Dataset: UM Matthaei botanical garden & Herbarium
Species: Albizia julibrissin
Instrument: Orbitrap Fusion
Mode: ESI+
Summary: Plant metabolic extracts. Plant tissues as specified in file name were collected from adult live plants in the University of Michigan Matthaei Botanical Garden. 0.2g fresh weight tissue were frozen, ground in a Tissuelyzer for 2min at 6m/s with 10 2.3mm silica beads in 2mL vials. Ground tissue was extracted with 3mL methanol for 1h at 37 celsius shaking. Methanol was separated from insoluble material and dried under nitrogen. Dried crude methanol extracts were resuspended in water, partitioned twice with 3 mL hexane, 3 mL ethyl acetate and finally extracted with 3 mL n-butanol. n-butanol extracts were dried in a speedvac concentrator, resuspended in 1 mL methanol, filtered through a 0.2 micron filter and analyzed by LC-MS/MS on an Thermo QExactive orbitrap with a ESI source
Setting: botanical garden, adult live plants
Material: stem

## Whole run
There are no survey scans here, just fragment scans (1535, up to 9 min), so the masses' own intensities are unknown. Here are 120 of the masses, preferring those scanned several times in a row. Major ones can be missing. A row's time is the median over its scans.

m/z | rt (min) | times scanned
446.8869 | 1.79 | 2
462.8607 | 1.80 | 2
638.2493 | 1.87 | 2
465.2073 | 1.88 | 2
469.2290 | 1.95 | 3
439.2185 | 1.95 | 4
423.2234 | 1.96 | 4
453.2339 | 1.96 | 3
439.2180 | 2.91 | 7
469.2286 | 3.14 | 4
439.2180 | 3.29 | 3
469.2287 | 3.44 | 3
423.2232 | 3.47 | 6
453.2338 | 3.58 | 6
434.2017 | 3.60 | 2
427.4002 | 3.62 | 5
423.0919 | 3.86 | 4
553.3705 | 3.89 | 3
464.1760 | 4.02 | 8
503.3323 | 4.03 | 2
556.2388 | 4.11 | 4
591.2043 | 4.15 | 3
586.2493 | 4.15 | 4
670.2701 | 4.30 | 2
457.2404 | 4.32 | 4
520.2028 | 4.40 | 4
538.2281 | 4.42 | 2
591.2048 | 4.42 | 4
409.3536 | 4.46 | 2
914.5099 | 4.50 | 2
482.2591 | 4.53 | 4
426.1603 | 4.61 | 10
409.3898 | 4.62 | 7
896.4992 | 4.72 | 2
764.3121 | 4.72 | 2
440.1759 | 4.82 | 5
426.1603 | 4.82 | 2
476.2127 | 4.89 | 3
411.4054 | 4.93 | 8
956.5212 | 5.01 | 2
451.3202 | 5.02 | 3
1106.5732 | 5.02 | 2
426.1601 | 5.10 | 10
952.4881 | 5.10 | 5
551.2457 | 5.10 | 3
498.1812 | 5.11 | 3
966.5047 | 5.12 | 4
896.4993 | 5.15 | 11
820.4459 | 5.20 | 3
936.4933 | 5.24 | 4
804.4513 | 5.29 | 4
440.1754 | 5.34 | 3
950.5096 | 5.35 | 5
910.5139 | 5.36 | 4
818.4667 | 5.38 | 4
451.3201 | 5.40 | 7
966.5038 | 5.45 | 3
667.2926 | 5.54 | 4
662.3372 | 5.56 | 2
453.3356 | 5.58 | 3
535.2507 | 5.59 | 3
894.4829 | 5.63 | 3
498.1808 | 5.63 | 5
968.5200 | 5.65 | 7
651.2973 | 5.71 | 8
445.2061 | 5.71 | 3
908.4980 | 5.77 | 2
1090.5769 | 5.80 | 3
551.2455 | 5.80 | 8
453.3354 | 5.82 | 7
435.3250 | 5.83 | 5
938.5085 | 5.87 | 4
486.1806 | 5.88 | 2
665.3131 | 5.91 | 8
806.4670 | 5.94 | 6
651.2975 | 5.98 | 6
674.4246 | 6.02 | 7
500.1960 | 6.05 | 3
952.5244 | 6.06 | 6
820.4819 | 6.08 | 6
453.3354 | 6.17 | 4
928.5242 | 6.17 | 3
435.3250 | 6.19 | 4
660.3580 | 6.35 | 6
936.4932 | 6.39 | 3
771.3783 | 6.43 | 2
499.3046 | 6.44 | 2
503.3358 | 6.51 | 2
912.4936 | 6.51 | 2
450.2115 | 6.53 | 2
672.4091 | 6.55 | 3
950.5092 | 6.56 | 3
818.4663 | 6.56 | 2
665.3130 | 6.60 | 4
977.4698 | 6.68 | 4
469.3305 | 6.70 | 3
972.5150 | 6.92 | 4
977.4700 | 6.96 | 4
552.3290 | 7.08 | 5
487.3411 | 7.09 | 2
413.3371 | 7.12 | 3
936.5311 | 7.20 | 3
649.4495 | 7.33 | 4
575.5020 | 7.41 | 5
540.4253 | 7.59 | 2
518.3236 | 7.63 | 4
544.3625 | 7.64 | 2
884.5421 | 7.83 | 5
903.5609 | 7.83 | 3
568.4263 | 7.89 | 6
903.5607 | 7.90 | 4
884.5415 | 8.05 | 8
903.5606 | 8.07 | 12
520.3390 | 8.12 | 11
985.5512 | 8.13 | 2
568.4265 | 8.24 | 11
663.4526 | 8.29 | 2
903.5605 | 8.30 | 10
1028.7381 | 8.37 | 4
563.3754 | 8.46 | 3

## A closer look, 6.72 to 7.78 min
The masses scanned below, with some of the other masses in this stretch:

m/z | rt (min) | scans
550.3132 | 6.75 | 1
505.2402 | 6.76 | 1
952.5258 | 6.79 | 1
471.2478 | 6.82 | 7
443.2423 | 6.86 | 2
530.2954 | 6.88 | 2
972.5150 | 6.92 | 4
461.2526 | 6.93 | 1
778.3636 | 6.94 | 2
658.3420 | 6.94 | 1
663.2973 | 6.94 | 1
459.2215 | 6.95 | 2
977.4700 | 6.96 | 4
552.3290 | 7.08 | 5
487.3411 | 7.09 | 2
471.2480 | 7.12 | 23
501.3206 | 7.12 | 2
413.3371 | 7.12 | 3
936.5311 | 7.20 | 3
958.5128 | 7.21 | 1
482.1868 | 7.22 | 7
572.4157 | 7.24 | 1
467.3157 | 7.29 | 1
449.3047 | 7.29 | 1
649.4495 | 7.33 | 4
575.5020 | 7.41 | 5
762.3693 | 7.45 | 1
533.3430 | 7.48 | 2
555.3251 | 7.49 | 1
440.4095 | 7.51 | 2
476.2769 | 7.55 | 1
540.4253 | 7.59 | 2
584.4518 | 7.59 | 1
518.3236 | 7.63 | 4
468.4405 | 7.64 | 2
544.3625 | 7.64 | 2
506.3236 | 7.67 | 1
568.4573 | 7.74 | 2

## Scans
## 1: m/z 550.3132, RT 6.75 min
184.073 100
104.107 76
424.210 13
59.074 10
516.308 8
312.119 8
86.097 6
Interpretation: A weak lead: LPC 18:3;O2, C26H48NO9P, [M+H]+. Confidence 0.78.
Annotated peaks:
m/z 424.210 C18H35NO8P+
m/z 312.119 C11H23NO7P+
m/z 184.073 C5H15NO4P+
m/z 104.107 C5H14NO+
m/z 86.097 C5H12N+

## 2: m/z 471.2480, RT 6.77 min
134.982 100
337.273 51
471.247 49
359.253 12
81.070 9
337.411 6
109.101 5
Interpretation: Tentatively CCCCCC=CCC=CCCCCCCCC(=O)OCC(O)COP(=O)(O)OC or a related isomer (C22H41O7P, [M+Na]+). Confidence 0.52.
Chance of each structure for C22H41O7P [M+Na]+:
CCCCCC=CCC=CCCCCCCCC(=O)OCC(O)COP(=O)(O)OC: 0.43
CCCCCC=CCC=CCCCCCCCC(=O)OC(CO)COP(=O)(O)OC (in silico): 0.06
none of these: 0.51
Annotated peaks:
m/z 471.247 C22H41NaO7P+ (precursor)
m/z 337.273 C21H37O3+
m/z 134.982 CH5NaO4P+
m/z 109.101 C8H13+
m/z 81.070 C6H9+

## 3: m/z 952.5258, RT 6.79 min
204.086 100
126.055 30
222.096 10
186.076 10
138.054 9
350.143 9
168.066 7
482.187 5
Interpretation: Tentatively porsapogenin 7, CC(=O)NC1C(OC2CCC3(C)C(CCC4(C)C3CC=C3C5CC(C)(C)C6CC5(C(=O)O6)C(O)CC34C)C2(C)C)OC(COC2OC(C)C(O)C(O)C2OC2OCC(O)C(O)C2O)C(O)C1O or a related isomer (C49H77NO17, [M+H]+). Confidence 0.51. Likely class: Prenol lipids.
Annotated peaks:
m/z 482.187 C19H32NO13+
m/z 350.143 C14H24NO9+
m/z 204.086 C8H14NO5+
m/z 186.076 C8H12NO4+
m/z 168.066 C8H10NO3+
m/z 138.054 C7H8NO2+
m/z 126.055 C6H8NO2+

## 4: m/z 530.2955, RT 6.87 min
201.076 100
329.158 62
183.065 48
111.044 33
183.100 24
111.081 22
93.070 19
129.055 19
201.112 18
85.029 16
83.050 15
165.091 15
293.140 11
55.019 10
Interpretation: Ion C26H44NO10+, likely [M+NH4]+ of C26H40O10; structure open. Confidence 0.93.
Annotated peaks:
m/z 329.158 C16H25O7+
m/z 201.112 C10H17O4+
m/z 201.076 C9H13O5+
m/z 183.100 C10H15O3+
m/z 183.065 C9H11O4+
m/z 165.091 C10H13O2+
m/z 129.055 C6H9O3+
m/z 111.081 C7H11O+
m/z 111.044 C6H7O2+
m/z 93.070 C7H9+
m/z 85.029 C4H5O2+
m/z 83.050 C5H7O+

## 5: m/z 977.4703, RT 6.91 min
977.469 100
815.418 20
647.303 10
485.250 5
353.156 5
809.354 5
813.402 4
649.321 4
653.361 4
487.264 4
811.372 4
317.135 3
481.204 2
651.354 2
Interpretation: Ion formula probably C48H74NaO19+. Confidence 0.88.
Annotated peaks:
m/z 977.469 C48H74NaO19+ (precursor)
m/z 815.418 C42H64NaO14+
m/z 813.402 C42H62NaO14+
m/z 653.361 C27H57O17+
m/z 485.250 C26H38NaO7+
m/z 353.156 C16H26NaO7+
m/z 317.135 C16H22NaO5+

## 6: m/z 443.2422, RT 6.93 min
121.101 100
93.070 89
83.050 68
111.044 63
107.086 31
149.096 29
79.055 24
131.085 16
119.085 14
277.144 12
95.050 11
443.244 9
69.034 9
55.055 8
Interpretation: Ion formula probably C26H35O6+. Confidence 0.67.
Annotated peaks:
m/z 443.244 C26H35O6+ (precursor)
m/z 277.144 C16H21O4+
m/z 149.096 C10H13O+
m/z 131.085 C10H11+
m/z 121.101 C9H13+
m/z 119.085 C9H11+
m/z 111.044 C6H7O2+
m/z 107.086 C8H11+
m/z 95.050 C6H7O+
m/z 93.070 C7H9+
m/z 83.050 C5H7O+
m/z 79.055 C6H7+
m/z 69.034 C4H5O+
m/z 55.055 C4H7+

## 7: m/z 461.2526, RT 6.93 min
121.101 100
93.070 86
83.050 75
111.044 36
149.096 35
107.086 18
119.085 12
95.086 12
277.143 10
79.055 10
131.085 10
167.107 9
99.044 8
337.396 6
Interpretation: Composition C26H37O7+; not identified further. Confidence 0.96.
Annotated peaks:
m/z 277.143 C16H21O4+
m/z 167.107 C10H15O2+
m/z 149.096 C10H13O+
m/z 131.085 C10H11+
m/z 121.101 C9H13+
m/z 119.085 C9H11+
m/z 111.044 C6H7O2+
m/z 107.086 C8H11+
m/z 99.044 C5H7O2+
m/z 95.086 C7H11+
m/z 93.070 C7H9+
m/z 83.050 C5H7O+
m/z 79.055 C6H7+

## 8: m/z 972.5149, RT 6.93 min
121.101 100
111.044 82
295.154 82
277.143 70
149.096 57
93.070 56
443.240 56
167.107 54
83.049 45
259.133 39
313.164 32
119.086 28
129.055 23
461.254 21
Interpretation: Ion C48H78NO19+, likely [M+NH4]+ of C48H74O19; structure open. Confidence 0.98.
Annotated peaks:
m/z 461.254 C26H37O7+
m/z 313.164 C16H25O6+
m/z 295.154 C16H23O5+
m/z 277.143 C16H21O4+
m/z 259.133 C16H19O3+
m/z 167.107 C10H15O2+
m/z 149.096 C10H13O+
m/z 129.055 C6H9O3+
m/z 121.101 C9H13+
m/z 119.086 C9H11+
m/z 111.044 C6H7O2+
m/z 93.070 C7H9+
m/z 83.049 C5H7O+

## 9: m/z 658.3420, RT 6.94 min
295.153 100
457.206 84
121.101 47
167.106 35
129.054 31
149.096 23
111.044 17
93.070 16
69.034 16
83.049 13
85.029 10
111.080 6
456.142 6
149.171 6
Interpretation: Ion formula probably C32H52NO13+. Confidence 0.80.
Annotated peaks:
m/z 457.206 C22H33O10+
m/z 295.153 C16H23O5+
m/z 167.106 C10H15O2+
m/z 149.096 C10H13O+
m/z 129.054 C6H9O3+
m/z 121.101 C9H13+
m/z 111.080 C7H11O+
m/z 111.044 C6H7O2+
m/z 93.070 C7H9+
m/z 85.029 C4H5O2+
m/z 83.049 C5H7O+
m/z 69.034 C4H5O+

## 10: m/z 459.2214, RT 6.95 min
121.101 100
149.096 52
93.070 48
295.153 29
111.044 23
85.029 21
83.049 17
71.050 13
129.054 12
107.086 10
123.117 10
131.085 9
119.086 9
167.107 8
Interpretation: Ranked ion formulas (unconfirmed): C22H35O10+, score 0.54. Top candidate: [M+H]+ of C22H34O10. Under C22H35O10+: fragments: 295.153 C16H23O5+, 167.107 C10H15O2+, 149.096 C10H13O+, 131.085 C10H11+, 129.054 C6H9O3+, 123.117 C9H15+, 121.101 C9H13+, 119.086 C9H11+, 111.044 C6H7O2+, 107.086 C8H11+, 93.070 C7H9+, 85.029 C4H5O2+, 83.049 C5H7O+, 71.050 C4H7O+. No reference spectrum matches.

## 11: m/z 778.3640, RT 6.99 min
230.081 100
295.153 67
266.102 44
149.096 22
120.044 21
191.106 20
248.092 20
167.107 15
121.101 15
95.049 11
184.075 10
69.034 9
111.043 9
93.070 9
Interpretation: By mass alone: 121.101 C9H13+, 95.049 C6H7O+, 93.070 C7H9+, 69.034 C4H5O+. Formula: undetermined. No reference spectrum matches.

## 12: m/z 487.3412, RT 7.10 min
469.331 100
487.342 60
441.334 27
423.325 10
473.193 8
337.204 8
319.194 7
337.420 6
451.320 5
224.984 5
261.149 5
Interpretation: Ion C30H47O5+, likely [M+H]+ of C30H46O5; structure open. Confidence 0.90.
Annotated peaks:
m/z 487.342 C30H47O5+ (precursor)
m/z 469.331 C30H45O4+
m/z 451.320 C30H43O3+
m/z 441.334 C29H45O3+
m/z 423.325 C29H43O2+
m/z 261.149 C16H21O3+

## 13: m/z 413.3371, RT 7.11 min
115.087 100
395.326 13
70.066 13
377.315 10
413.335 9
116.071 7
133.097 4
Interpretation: Ion C23H45N2O4+, likely [M+H]+ of C23H44N2O4; structure open. Confidence 0.96.
Annotated peaks:
m/z 413.335 C23H45N2O4+ (precursor)
m/z 395.326 C23H43N2O3+
m/z 377.315 C23H41N2O2+
m/z 133.097 C5H13N2O2+
m/z 116.071 C5H10NO2+
m/z 115.087 C5H11N2O+
m/z 70.066 C4H8N+

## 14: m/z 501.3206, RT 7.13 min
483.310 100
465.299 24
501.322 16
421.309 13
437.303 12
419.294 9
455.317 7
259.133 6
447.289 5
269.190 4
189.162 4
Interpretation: Composition C30H45O6+; not identified further. Confidence 1.00.
Annotated peaks:
m/z 501.322 C30H45O6+ (precursor)
m/z 483.310 C30H43O5+
m/z 465.299 C30H41O4+
m/z 455.317 C29H43O4+
m/z 447.289 C30H39O3+
m/z 437.303 C29H41O3+
m/z 421.309 C29H41O2+
m/z 419.294 C29H39O2+
m/z 269.190 C19H25O+
m/z 259.133 C16H19O3+

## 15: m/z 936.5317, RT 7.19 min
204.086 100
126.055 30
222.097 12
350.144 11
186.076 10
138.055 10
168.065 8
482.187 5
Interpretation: Ion formula probably C49H78NO16+. Confidence 0.73.
Annotated peaks:
m/z 350.144 C14H24NO9+
m/z 222.097 C8H16NO6+
m/z 204.086 C8H14NO5+
m/z 186.076 C8H12NO4+
m/z 168.065 C8H10NO3+
m/z 138.055 C7H8NO2+
m/z 126.055 C6H8NO2+

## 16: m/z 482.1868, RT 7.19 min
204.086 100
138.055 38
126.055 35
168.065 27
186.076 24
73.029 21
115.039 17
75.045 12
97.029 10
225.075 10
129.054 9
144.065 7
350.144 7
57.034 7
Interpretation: Composition C19H32NO13+; not identified further. Confidence 1.00.
Annotated peaks:
m/z 350.144 C14H24NO9+
m/z 225.075 C11H13O5+
m/z 204.086 C8H14NO5+
m/z 186.076 C8H12NO4+
m/z 168.065 C8H10NO3+
m/z 144.065 C6H10NO3+
m/z 138.055 C7H8NO2+
m/z 129.054 C6H9O3+
m/z 126.055 C6H8NO2+
m/z 115.039 C5H7O3+
m/z 97.029 C5H5O2+
m/z 75.045 C3H7O2+
m/z 73.029 C3H5O2+
m/z 57.034 C3H5O+

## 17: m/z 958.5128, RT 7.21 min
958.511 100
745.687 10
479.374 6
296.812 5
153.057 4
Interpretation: Ion formula probably C49H77NNaO16+. Another ion of the same compound would help confirm this.

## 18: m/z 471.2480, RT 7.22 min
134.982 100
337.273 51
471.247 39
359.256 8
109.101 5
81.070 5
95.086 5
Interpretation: Ion C22H41NaO7P+, likely [M+Na]+ of C22H41O7P; structure open. Confidence 0.91.
Chance of each structure for C22H41O7P [M+Na]+:
CCCCCC=CCC=CCCCCCCCC(=O)OCC(O)COP(=O)(O)OC: 0.43
CCCCCC=CCC=CCCCCCCCC(=O)OC(CO)COP(=O)(O)OC (in silico): 0.06
none of these: 0.51
Annotated peaks:
m/z 471.247 C22H41NaO7P+ (precursor)
m/z 359.256 C21H36NaO3+
m/z 337.273 C21H37O3+
m/z 134.982 CH5NaO4P+
m/z 109.101 C8H13+
m/z 95.086 C7H11+
m/z 81.070 C6H9+

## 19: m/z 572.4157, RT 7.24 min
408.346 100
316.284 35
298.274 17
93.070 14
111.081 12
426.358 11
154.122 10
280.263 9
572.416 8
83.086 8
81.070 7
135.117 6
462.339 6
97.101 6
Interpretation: Ion formula probably C31H58NO8+. Another ion of the same compound would help confirm this. Confidence 0.72.
Annotated peaks:
m/z 572.416 C31H58NO8+ (precursor)
m/z 426.358 C25H48NO4+
m/z 408.346 C25H46NO3+
m/z 316.284 C18H38NO3+
m/z 298.274 C18H36NO2+
m/z 280.263 C18H34NO+
m/z 154.122 C9H16NO+
m/z 135.117 C10H15+
m/z 111.081 C7H11O+
m/z 97.101 C7H13+
m/z 93.070 C7H9+
m/z 83.086 C6H11+
m/z 81.070 C6H9+

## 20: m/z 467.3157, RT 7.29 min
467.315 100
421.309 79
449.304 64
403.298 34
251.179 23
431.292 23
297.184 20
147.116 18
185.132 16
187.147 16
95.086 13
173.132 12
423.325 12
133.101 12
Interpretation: Composition C30H43O4+; not identified further. Confidence 0.99.
Annotated peaks:
m/z 467.315 C30H43O4+ (precursor)
m/z 449.304 C30H41O3+
m/z 431.292 C30H39O2+
m/z 423.325 C29H43O2+
m/z 421.309 C29H41O2+
m/z 403.298 C29H39O+
m/z 297.184 C20H25O2+
m/z 251.179 C19H23+
m/z 187.147 C14H19+
m/z 185.132 C14H17+
m/z 173.132 C13H17+
m/z 147.116 C11H15+
m/z 133.101 C10H13+
m/z 95.086 C7H11+

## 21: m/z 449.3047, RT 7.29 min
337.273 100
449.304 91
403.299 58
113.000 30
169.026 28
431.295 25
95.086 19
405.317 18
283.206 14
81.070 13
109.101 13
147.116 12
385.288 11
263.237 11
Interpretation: Losses from the precursor: H2O to 431.295, CH2O2 to 403.299, CH2O2 + H2O to 385.288. By mass alone: 147.116 C11H15+, 109.101 C8H13+, 95.086 C7H11+, 81.070 C6H9+. Formula: undetermined. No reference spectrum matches.

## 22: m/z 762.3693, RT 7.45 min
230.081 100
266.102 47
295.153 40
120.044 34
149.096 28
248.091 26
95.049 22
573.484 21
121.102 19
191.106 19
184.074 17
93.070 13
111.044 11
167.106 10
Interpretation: By mass alone: 121.102 C9H13+, 111.044 C6H7O2+, 95.049 C6H7O+, 93.070 C7H9+. Formula: undetermined. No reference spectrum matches.

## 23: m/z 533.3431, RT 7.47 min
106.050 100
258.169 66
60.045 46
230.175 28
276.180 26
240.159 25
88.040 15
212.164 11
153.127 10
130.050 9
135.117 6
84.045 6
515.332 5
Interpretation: Ion C26H49N2O9+, likely [M+H]+ of C26H48N2O9; structure open. Confidence 0.98.
Chance of each structure for C26H48N2O9 [M+H]+:
CCCCCCCC(O)CC(=O)NC(CO)C(=O)OC(CCCCCCC)CC(=O)NC(CO)C(=O)O (in silico): 0.12
CC(C)CCCCC(O)CC(=O)NC(CO)C(=O)OC(CCCCC(C)C)CC(=O)NC(CO)C(=O)O (in silico): 0.05
none of these: 0.83
Annotated peaks:
m/z 515.332 C26H47N2O8+
m/z 276.180 C13H26NO5+
m/z 258.169 C13H24NO4+
m/z 240.159 C13H22NO3+
m/z 230.175 C12H24NO3+
m/z 212.164 C12H22NO2+
m/z 153.127 C10H17O+
m/z 135.117 C10H15+
m/z 130.050 C5H8NO3+
m/z 106.050 C3H8NO3+
m/z 88.040 C3H6NO2+
m/z 84.045 C4H6NO+
m/z 60.045 C2H6NO+

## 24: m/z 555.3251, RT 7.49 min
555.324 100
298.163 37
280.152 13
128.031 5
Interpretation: Appears at about the same time as scan 23, and the two masses fit one molecule, C26H48N2O9, as [M+H]+ there and [M+Na]+ here. That would make the ion C26H48N2NaO9+.
Annotated peaks:
m/z 555.324 C26H48N2NaO9+ (precursor)
m/z 298.163 C13H25NNaO5+
m/z 280.152 C13H23NNaO4+
m/z 128.031 C3H7NNaO3+

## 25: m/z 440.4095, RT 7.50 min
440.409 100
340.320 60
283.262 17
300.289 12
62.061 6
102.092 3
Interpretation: Ion C27H54NO3+, likely [M+H]+ of C27H53NO3; structure open. Confidence 0.97.
Chance of each structure for C27H53NO3 [M+H]+:
CCCCCCCCCCCCCCCC(=O)OCCN1C(C)(C)CC(O)CC1(C)C (in silico): 0.20
none of these: 0.80
Annotated peaks:
m/z 440.409 C27H54NO3+ (precursor)
m/z 340.320 C21H42NO2+
m/z 300.289 C18H38NO2+
m/z 283.262 C18H35O2+
m/z 102.092 C5H12NO+
m/z 62.061 C2H8NO+

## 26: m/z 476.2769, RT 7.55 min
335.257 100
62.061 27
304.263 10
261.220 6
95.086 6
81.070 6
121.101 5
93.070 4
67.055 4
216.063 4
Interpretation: lysophosphatidylethanolamine; LPE 18:3; C23H42NO7P; [M+H]+.
Annotated peaks:
m/z 335.257 C21H35O3+
m/z 304.263 C20H34NO+
m/z 261.220 C18H29O+
m/z 216.063 C5H15NO6P+
m/z 121.101 C9H13+
m/z 95.086 C7H11+
m/z 93.070 C7H9+
m/z 81.070 C6H9+
m/z 67.055 C5H7+
m/z 62.061 C2H8NO+

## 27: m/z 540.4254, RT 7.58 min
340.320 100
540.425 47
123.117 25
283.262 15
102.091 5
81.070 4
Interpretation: Composition C31H58NO6+; not identified further. Confidence 0.99.
Annotated peaks:
m/z 540.425 C31H58NO6+ (precursor)
m/z 340.320 C21H42NO2+
m/z 283.262 C18H35O2+
m/z 123.117 C9H15+
m/z 102.091 C5H12NO+
m/z 81.070 C6H9+

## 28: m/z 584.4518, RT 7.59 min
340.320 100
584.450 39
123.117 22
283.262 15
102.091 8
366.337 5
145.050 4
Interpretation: Ion C33H62NO7+, likely [M+H]+ of C33H61NO7; structure open. Confidence 0.92. Likely class: Fatty Acyls.
Chance of each structure for C33H61NO7 [M+H]+:
CCCCCCCCCCCCCCCC(=O)OCCN1C(C)(C)CC(OC(=O)CCC(=O)OCCO)CC1(C)C (in silico): 0.19
none of these: 0.81
Annotated peaks:
m/z 584.450 C33H62NO7+ (precursor)
m/z 366.337 C23H44NO2+
m/z 340.320 C21H42NO2+
m/z 283.262 C18H35O2+
m/z 145.050 C6H9O4+
m/z 123.117 C9H15+
m/z 102.091 C5H12NO+

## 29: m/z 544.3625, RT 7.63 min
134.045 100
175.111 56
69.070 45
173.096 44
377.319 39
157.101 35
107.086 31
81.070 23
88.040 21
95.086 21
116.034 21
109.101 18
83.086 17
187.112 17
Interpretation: Ion C32H50NO6+, likely [M+H]+ of C32H49NO6; structure open. Confidence 0.91.
Annotated peaks:
m/z 377.319 C28H41+
m/z 187.112 C13H15O+
m/z 175.111 C12H15O+
m/z 173.096 C12H13O+
m/z 157.101 C12H13+
m/z 134.045 C4H8NO4+
m/z 116.034 C4H6NO3+
m/z 109.101 C8H13+
m/z 107.086 C8H11+
m/z 95.086 C7H11+
m/z 88.040 C3H6NO2+
m/z 83.086 C6H11+
m/z 81.070 C6H9+
m/z 69.070 C5H9+

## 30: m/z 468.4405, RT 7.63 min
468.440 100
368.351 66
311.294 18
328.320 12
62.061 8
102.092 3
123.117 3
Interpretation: [M+H]+ of C29H57NO3; probably CCCCCCCCCCCCCCCCCC(=O)OCCN1C(C)(C)CC(O)CC1(C)C or a near isomer. Confidence 0.71.
Annotated peaks:
m/z 468.440 C29H58NO3+ (precursor)
m/z 368.351 C23H46NO2+
m/z 328.320 C20H42NO2+
m/z 311.294 C20H39O2+
m/z 123.117 C9H15+
m/z 102.092 C5H12NO+
m/z 62.061 C2H8NO+

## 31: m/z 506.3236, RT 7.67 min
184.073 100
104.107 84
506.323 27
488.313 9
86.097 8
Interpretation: Level 3: LPC 17:2 | C25H48NO7P | [M+H]+. Double-bond position and branching are not determined.
Annotated peaks:
m/z 506.323 C25H49NO7P+ (precursor)
m/z 488.313 C25H47NO6P+
m/z 184.073 C5H15NO4P+
m/z 104.107 C5H14NO+
m/z 86.097 C5H12N+

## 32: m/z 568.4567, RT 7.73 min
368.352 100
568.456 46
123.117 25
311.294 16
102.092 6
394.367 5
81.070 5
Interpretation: Ion C33H62NO6+, likely [M+H]+ of C33H61NO6; structure open. Confidence 0.96. Likely class: Fatty Acyls.
Chance of each structure for C33H61NO6 [M+H]+:
CCCCCCCCCCCCCCCCCC(=O)OCCN1C(C)(C)CC(OC(=O)CCC(=O)O)CC1(C)C (in silico): 0.22
none of these: 0.78
Annotated peaks:
m/z 568.456 C33H62NO6+ (precursor)
m/z 394.367 C25H48NO2+
m/z 368.352 C23H46NO2+
m/z 311.294 C20H39O2+
m/z 123.117 C9H15+
m/z 102.092 C5H12NO+
m/z 81.070 C6H9+

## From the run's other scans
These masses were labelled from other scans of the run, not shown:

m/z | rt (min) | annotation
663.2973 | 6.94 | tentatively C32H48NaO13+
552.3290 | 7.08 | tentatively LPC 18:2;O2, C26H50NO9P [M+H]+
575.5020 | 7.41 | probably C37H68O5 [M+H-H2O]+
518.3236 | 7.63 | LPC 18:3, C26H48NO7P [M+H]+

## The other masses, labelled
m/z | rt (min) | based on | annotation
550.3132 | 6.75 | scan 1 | tentatively LPC 18:3;O2, C26H48NO9P [M+H]+
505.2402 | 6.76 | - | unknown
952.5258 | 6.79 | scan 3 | tentatively porsapogenin 7 or an isomer, C49H77NO17 [M+H]+
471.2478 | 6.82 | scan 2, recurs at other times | tentatively CCCCCC=CCC=CCCCCCCCC(=O)OCC(O)COP(=O)(O)OC or an isomer, C22H41O7P [M+Na]+ (perhaps background, or a peak's tail)
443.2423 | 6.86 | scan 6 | tentatively C26H35O6+
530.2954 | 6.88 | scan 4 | probably C26H40O10 [M+NH4]+
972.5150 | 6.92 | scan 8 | probably C48H74O19 [M+NH4]+
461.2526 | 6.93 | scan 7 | C26H37O7+
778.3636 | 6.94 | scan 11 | unknown
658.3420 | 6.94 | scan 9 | tentatively C32H52NO13+
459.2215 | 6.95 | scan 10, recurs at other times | unknown (perhaps background, or a peak's tail)
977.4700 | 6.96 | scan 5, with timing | probably [M+Na]+ of the molecule that gives 972.5150 (C48H74O19)
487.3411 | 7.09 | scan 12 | probably C30H46O5 [M+H]+
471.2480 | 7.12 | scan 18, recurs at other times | probably C22H41O7P [M+Na]+ (perhaps background, or a peak's tail)
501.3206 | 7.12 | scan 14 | C30H45O6+
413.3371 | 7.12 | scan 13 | probably C23H44N2O4 [M+H]+
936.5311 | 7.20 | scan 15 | tentatively C49H78NO16+
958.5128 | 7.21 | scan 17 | tentatively C49H77NNaO16+
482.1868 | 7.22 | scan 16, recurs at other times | C19H32NO13+ (perhaps background, or a peak's tail)
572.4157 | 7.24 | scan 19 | tentatively C31H58NO8+
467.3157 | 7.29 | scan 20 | C30H43O4+
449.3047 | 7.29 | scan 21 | unknown
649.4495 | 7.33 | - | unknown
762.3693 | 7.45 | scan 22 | unknown
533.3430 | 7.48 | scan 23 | probably C26H48N2O9 [M+H]+
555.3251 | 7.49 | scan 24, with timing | probably [M+Na]+ of the molecule that gives 533.3430 (C26H48N2O9)
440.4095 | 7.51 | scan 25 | probably C27H53NO3 [M+H]+
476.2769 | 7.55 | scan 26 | LPE 18:3, C23H42NO7P [M+H]+
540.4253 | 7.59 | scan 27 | C31H58NO6+
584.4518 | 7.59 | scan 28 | probably C33H61NO7 [M+H]+
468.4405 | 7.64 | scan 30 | likely CCCCCCCCCCCCCCCCCC(=O)OCCN1C(C)(C)CC(O)CC1(C)C or an isomer, C29H57NO3 [M+H]+, usually a lab contaminant
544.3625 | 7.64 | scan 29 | probably C32H49NO6 [M+H]+
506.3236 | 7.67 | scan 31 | LPC 17:2, C25H48NO7P [M+H]+
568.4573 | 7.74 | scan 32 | probably C33H61NO6 [M+H]+

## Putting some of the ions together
- At 6.92 min, 2 masses probably come from one molecule, C48H74O19: 972.5150 [M+NH4]+ and 977.4700 [M+Na]+.
- At 7.48 min, 2 masses probably come from one molecule, C26H48N2O9: 533.3430 [M+H]+ and 555.3251 [M+Na]+.